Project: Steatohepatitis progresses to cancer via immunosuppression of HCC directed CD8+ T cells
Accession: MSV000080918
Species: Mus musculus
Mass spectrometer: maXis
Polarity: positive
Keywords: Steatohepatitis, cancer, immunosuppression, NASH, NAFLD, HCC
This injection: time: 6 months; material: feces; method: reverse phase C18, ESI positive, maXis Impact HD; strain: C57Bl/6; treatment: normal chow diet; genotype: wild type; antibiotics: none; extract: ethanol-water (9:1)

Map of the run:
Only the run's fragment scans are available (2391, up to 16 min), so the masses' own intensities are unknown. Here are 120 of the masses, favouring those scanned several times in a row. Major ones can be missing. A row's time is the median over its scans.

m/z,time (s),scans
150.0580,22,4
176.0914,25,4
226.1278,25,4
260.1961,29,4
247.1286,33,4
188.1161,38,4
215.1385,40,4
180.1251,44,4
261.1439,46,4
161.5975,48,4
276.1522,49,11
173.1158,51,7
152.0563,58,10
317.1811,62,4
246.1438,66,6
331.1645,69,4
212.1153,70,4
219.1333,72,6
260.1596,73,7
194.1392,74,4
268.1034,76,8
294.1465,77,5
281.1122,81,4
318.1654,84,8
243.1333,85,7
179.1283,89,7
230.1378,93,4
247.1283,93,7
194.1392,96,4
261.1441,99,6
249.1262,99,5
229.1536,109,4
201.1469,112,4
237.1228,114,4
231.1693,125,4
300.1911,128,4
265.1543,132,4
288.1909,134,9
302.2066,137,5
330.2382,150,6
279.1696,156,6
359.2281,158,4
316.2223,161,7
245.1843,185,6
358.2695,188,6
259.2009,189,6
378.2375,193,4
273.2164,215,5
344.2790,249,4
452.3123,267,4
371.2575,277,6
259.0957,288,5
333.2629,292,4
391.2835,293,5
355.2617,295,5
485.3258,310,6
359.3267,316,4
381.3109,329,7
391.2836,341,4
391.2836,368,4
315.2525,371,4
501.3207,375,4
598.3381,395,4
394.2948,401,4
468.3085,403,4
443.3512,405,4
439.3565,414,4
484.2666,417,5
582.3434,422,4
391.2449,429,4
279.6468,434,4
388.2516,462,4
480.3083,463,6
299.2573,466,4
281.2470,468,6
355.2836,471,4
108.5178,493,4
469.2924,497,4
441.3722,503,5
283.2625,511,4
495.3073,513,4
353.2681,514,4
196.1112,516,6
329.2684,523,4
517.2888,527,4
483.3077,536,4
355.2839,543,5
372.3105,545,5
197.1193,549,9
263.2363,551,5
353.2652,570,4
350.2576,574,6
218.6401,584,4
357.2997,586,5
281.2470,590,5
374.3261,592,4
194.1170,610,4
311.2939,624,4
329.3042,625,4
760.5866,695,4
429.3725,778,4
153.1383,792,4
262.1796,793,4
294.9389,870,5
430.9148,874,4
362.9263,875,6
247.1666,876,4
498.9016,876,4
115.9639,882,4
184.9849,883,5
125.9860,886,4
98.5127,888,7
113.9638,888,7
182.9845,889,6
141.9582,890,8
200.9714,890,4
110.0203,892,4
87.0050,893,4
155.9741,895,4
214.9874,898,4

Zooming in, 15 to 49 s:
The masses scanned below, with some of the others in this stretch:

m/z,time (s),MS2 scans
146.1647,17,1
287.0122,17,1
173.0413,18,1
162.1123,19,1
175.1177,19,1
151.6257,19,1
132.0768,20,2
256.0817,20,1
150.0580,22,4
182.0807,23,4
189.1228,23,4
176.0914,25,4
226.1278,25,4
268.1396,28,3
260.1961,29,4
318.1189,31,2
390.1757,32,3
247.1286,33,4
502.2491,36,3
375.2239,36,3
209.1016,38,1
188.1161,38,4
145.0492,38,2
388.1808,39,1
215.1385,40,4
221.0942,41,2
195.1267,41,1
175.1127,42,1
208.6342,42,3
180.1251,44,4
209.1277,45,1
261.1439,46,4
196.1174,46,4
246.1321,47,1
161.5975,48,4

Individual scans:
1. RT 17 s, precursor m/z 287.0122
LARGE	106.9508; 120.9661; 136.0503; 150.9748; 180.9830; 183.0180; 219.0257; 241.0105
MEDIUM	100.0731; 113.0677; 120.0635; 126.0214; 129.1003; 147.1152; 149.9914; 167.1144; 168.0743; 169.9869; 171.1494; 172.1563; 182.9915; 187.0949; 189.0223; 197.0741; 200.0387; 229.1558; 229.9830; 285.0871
No confident match or formula.

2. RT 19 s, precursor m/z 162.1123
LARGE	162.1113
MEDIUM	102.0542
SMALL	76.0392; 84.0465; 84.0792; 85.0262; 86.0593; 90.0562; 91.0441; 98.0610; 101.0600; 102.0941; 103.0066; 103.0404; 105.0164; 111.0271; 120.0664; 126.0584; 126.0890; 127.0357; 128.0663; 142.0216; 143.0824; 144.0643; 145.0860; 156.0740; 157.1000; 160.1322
Composition C7H16NO3+; not identified further.

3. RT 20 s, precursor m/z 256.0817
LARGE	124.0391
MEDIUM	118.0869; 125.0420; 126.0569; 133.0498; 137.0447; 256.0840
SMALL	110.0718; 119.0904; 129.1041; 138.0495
Ion formula probably C11H14NO6+.
Ranked candidates for C11H13NO6 [M+H]+: ribosylnicotinic acid, O=C([O-])c1ccc[n+](C2OC(CO)C(O)C2O)c1 (0.12) | O=C(OC1OC(CO)C(O)C1O)c1cccnc1 (0.03) | not listed (0.85)
Peaks: m/z 256.0840 C11H14NO6+ precursor | m/z 137.0447 C4H9O5+ | m/z 133.0498 C5H9O4+ | m/z 124.0391 C6H6NO2+

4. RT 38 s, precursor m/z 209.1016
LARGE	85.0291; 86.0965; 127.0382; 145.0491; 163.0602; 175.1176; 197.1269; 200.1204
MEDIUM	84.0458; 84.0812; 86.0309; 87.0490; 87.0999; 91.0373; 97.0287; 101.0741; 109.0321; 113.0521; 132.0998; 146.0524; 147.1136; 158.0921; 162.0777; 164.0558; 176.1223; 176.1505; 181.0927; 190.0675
Losses from the precursor: C2H6O to 163.0602. Small ions: 86.0965 C5H12N+, 84.0812 C5H10N+.

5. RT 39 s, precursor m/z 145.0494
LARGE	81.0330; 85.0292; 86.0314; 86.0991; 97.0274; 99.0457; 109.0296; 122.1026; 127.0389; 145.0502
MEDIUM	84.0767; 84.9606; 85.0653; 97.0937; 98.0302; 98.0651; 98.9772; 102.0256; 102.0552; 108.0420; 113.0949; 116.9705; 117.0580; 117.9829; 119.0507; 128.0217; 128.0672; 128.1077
Composition C6H9O4+; not identified further. Possibly formed in the source.

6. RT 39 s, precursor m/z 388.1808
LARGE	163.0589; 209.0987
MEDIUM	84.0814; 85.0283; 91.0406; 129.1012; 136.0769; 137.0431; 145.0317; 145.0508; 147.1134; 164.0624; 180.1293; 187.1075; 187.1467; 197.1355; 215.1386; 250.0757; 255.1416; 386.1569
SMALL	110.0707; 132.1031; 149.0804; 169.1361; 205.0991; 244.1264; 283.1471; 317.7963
Small ions: 85.0283 C4H5O2+, 84.0814 C5H10N+.

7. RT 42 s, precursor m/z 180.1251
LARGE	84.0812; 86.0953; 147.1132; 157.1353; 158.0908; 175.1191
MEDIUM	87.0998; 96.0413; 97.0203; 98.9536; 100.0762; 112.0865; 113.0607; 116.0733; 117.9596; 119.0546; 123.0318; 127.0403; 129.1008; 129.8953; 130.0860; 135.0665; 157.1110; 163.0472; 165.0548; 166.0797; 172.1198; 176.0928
Small ions: 86.0953 C5H12N+.

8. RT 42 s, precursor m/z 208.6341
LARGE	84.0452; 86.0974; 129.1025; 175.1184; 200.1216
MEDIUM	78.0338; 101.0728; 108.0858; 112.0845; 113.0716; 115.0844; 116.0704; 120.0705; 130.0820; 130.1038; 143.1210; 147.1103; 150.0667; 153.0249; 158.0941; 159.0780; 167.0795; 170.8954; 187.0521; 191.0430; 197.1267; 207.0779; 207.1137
Unassigned.

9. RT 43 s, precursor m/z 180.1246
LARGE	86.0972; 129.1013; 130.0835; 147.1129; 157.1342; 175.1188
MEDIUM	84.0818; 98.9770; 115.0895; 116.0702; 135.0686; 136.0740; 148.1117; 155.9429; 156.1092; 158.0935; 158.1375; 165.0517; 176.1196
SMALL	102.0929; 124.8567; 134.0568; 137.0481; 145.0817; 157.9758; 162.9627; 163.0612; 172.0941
Small ions: 157.1342 C8H17N2O+, 148.1117 C10H14N+, 86.0972 C5H12N+.

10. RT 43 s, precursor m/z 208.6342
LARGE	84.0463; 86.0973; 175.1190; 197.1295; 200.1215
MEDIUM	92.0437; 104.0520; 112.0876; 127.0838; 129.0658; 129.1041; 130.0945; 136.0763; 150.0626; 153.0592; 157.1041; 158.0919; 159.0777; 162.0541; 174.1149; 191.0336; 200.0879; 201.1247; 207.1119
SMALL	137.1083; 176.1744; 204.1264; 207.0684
Not annotated.

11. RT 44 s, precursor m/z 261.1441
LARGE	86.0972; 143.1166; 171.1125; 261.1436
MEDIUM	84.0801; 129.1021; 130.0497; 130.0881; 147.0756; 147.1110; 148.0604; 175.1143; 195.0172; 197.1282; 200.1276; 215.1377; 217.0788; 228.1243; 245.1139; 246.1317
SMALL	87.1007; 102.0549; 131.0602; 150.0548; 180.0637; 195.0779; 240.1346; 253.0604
[M+H]+ of C11H20N2O5; a weak lead is Isoleucylglutamate, CCC(C)C(N)C(=O)NC(CCC(=O)O)C(=O)O or something close to it. Class: Carboxylic acids and derivatives.
Peaks: m/z 261.1436 C11H21N2O5+ precursor | m/z 245.1139 C10H17N2O5+ | m/z 215.1377 C10H19N2O3+ | m/z 200.1276 C10H18NO3+ | m/z 197.1282 C10H17N2O2+ | m/z 171.1125 C8H15N2O2+ | m/z 150.0548 C8H8NO2+ | m/z 148.0604 C5H10NO4+ | m/z 147.0756 C5H11N2O3+ | m/z 131.0602 C8H7N2+ | m/z 130.0497 C5H8NO3+ | m/z 129.1021 C6H13N2O+ | m/z 102.0549 C4H8NO2+ | m/z 86.0972 C5H12N+ | m/z 84.0801 C5H10N+

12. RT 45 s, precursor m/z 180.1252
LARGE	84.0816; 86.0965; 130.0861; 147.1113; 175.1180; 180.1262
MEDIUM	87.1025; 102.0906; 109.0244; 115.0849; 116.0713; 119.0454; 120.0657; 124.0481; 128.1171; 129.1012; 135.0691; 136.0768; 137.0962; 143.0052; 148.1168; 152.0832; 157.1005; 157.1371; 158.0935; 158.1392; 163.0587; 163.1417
Small ions: 137.0962 C9H13O+, 86.0965 C5H12N+.

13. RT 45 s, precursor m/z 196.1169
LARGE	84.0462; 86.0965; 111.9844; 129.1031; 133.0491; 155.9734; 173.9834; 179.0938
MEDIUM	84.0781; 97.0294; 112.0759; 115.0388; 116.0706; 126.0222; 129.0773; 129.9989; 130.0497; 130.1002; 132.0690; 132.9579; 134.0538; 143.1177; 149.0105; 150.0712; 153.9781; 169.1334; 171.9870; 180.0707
Ion formula probably C7H18NO5+. This scan alone may not settle the call.

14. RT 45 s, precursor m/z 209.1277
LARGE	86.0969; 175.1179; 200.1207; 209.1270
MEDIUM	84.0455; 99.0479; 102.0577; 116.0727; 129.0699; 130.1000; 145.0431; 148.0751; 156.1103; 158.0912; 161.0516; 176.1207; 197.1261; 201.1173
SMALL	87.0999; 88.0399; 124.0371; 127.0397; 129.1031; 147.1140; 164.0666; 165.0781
Small ions: 86.0969 C5H12N+.

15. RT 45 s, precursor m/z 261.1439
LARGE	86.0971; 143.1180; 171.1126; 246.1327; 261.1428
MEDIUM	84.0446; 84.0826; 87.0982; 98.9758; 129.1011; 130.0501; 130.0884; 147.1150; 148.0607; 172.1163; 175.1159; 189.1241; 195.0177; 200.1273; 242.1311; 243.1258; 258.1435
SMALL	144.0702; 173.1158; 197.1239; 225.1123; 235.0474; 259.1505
[M+H]+ of C11H20N2O5; a weak lead is Isoleucylglutamate, CCC(C)C(N)C(=O)NC(CCC(=O)O)C(=O)O or something close to it. Class: Carboxylic acids and derivatives.
Peaks: m/z 261.1428 C11H21N2O5+ precursor | m/z 200.1273 C10H18NO3+ | m/z 189.1241 C8H17N2O3+ | m/z 171.1126 C8H15N2O2+ | m/z 148.0607 C5H10NO4+ | m/z 143.1180 C7H15N2O+ | m/z 130.0501 C5H8NO3+ | m/z 129.1011 C6H13N2O+ | m/z 86.0971 C5H12N+ | m/z 84.0446 C4H6NO+

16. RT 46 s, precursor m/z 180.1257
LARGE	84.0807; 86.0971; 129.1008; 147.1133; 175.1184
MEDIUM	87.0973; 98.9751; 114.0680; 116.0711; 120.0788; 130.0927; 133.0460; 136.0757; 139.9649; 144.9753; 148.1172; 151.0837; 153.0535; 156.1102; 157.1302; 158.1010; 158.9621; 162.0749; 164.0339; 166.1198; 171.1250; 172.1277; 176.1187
Small ions: 86.0971 C5H12N+.

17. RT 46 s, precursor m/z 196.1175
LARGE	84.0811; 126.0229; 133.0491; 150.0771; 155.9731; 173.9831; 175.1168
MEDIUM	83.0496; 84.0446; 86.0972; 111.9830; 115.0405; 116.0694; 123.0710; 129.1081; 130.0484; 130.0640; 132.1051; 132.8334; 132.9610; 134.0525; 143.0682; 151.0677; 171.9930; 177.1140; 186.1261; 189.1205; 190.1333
Ion formula probably C7H18NO5+. Much of the strong signal is not assigned to this ion.

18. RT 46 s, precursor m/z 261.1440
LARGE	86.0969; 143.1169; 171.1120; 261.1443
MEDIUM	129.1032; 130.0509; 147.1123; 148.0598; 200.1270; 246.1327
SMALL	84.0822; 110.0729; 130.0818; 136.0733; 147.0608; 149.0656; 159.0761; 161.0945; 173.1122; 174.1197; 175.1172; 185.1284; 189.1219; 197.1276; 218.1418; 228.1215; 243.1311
[M+H]+ of C11H20N2O5; a weak lead is Isoleucylglutamate, CCC(C)C(N)C(=O)NC(CCC(=O)O)C(=O)O or something close to it. Class: Carboxylic acids and derivatives.
Peaks: m/z 261.1443 C11H21N2O5+ precursor | m/z 200.1270 C10H18NO3+ | m/z 197.1276 C10H17N2O2+ | m/z 189.1219 C8H17N2O3+ | m/z 185.1284 C9H17N2O2+ | m/z 171.1120 C8H15N2O2+ | m/z 148.0598 C5H10NO4+ | m/z 147.1123 C6H15N2O2+ | m/z 143.1169 C7H15N2O+ | m/z 86.0969 C5H12N+

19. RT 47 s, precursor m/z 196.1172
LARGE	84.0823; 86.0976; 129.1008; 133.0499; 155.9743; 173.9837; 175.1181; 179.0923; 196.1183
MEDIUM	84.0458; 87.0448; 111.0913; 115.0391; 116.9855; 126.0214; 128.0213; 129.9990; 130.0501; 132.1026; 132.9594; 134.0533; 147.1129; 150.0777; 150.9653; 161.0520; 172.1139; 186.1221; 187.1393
Ion formula probably C7H18NO5+.

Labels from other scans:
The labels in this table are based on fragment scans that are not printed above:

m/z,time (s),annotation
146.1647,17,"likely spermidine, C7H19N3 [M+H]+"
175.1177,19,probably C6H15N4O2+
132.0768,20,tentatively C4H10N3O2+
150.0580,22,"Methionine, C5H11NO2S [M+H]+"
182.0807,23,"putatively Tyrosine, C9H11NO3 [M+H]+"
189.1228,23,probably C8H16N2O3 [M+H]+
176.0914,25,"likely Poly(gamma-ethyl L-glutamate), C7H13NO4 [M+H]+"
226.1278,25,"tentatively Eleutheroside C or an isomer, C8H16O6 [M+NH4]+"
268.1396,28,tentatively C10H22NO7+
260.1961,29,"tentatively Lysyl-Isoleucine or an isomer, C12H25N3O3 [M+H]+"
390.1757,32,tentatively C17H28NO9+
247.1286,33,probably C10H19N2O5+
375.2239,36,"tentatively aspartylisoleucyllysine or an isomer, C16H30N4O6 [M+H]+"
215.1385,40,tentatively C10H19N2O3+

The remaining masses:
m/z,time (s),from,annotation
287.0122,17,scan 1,not assigned
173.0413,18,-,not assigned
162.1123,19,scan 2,probably C7H16NO3+
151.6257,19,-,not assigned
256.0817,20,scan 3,tentatively C11H14NO6+
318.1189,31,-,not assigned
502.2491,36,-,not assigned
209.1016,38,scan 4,not assigned
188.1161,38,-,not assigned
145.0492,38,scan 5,probably C6H9O4+
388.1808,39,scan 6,not assigned
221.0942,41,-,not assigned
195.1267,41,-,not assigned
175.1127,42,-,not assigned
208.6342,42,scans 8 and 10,not assigned
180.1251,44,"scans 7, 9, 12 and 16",not assigned
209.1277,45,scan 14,not assigned
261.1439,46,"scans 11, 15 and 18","tentatively Isoleucylglutamate or an isomer, C11H20N2O5 [M+H]+"
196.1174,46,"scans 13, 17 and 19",tentatively C7H18NO5+
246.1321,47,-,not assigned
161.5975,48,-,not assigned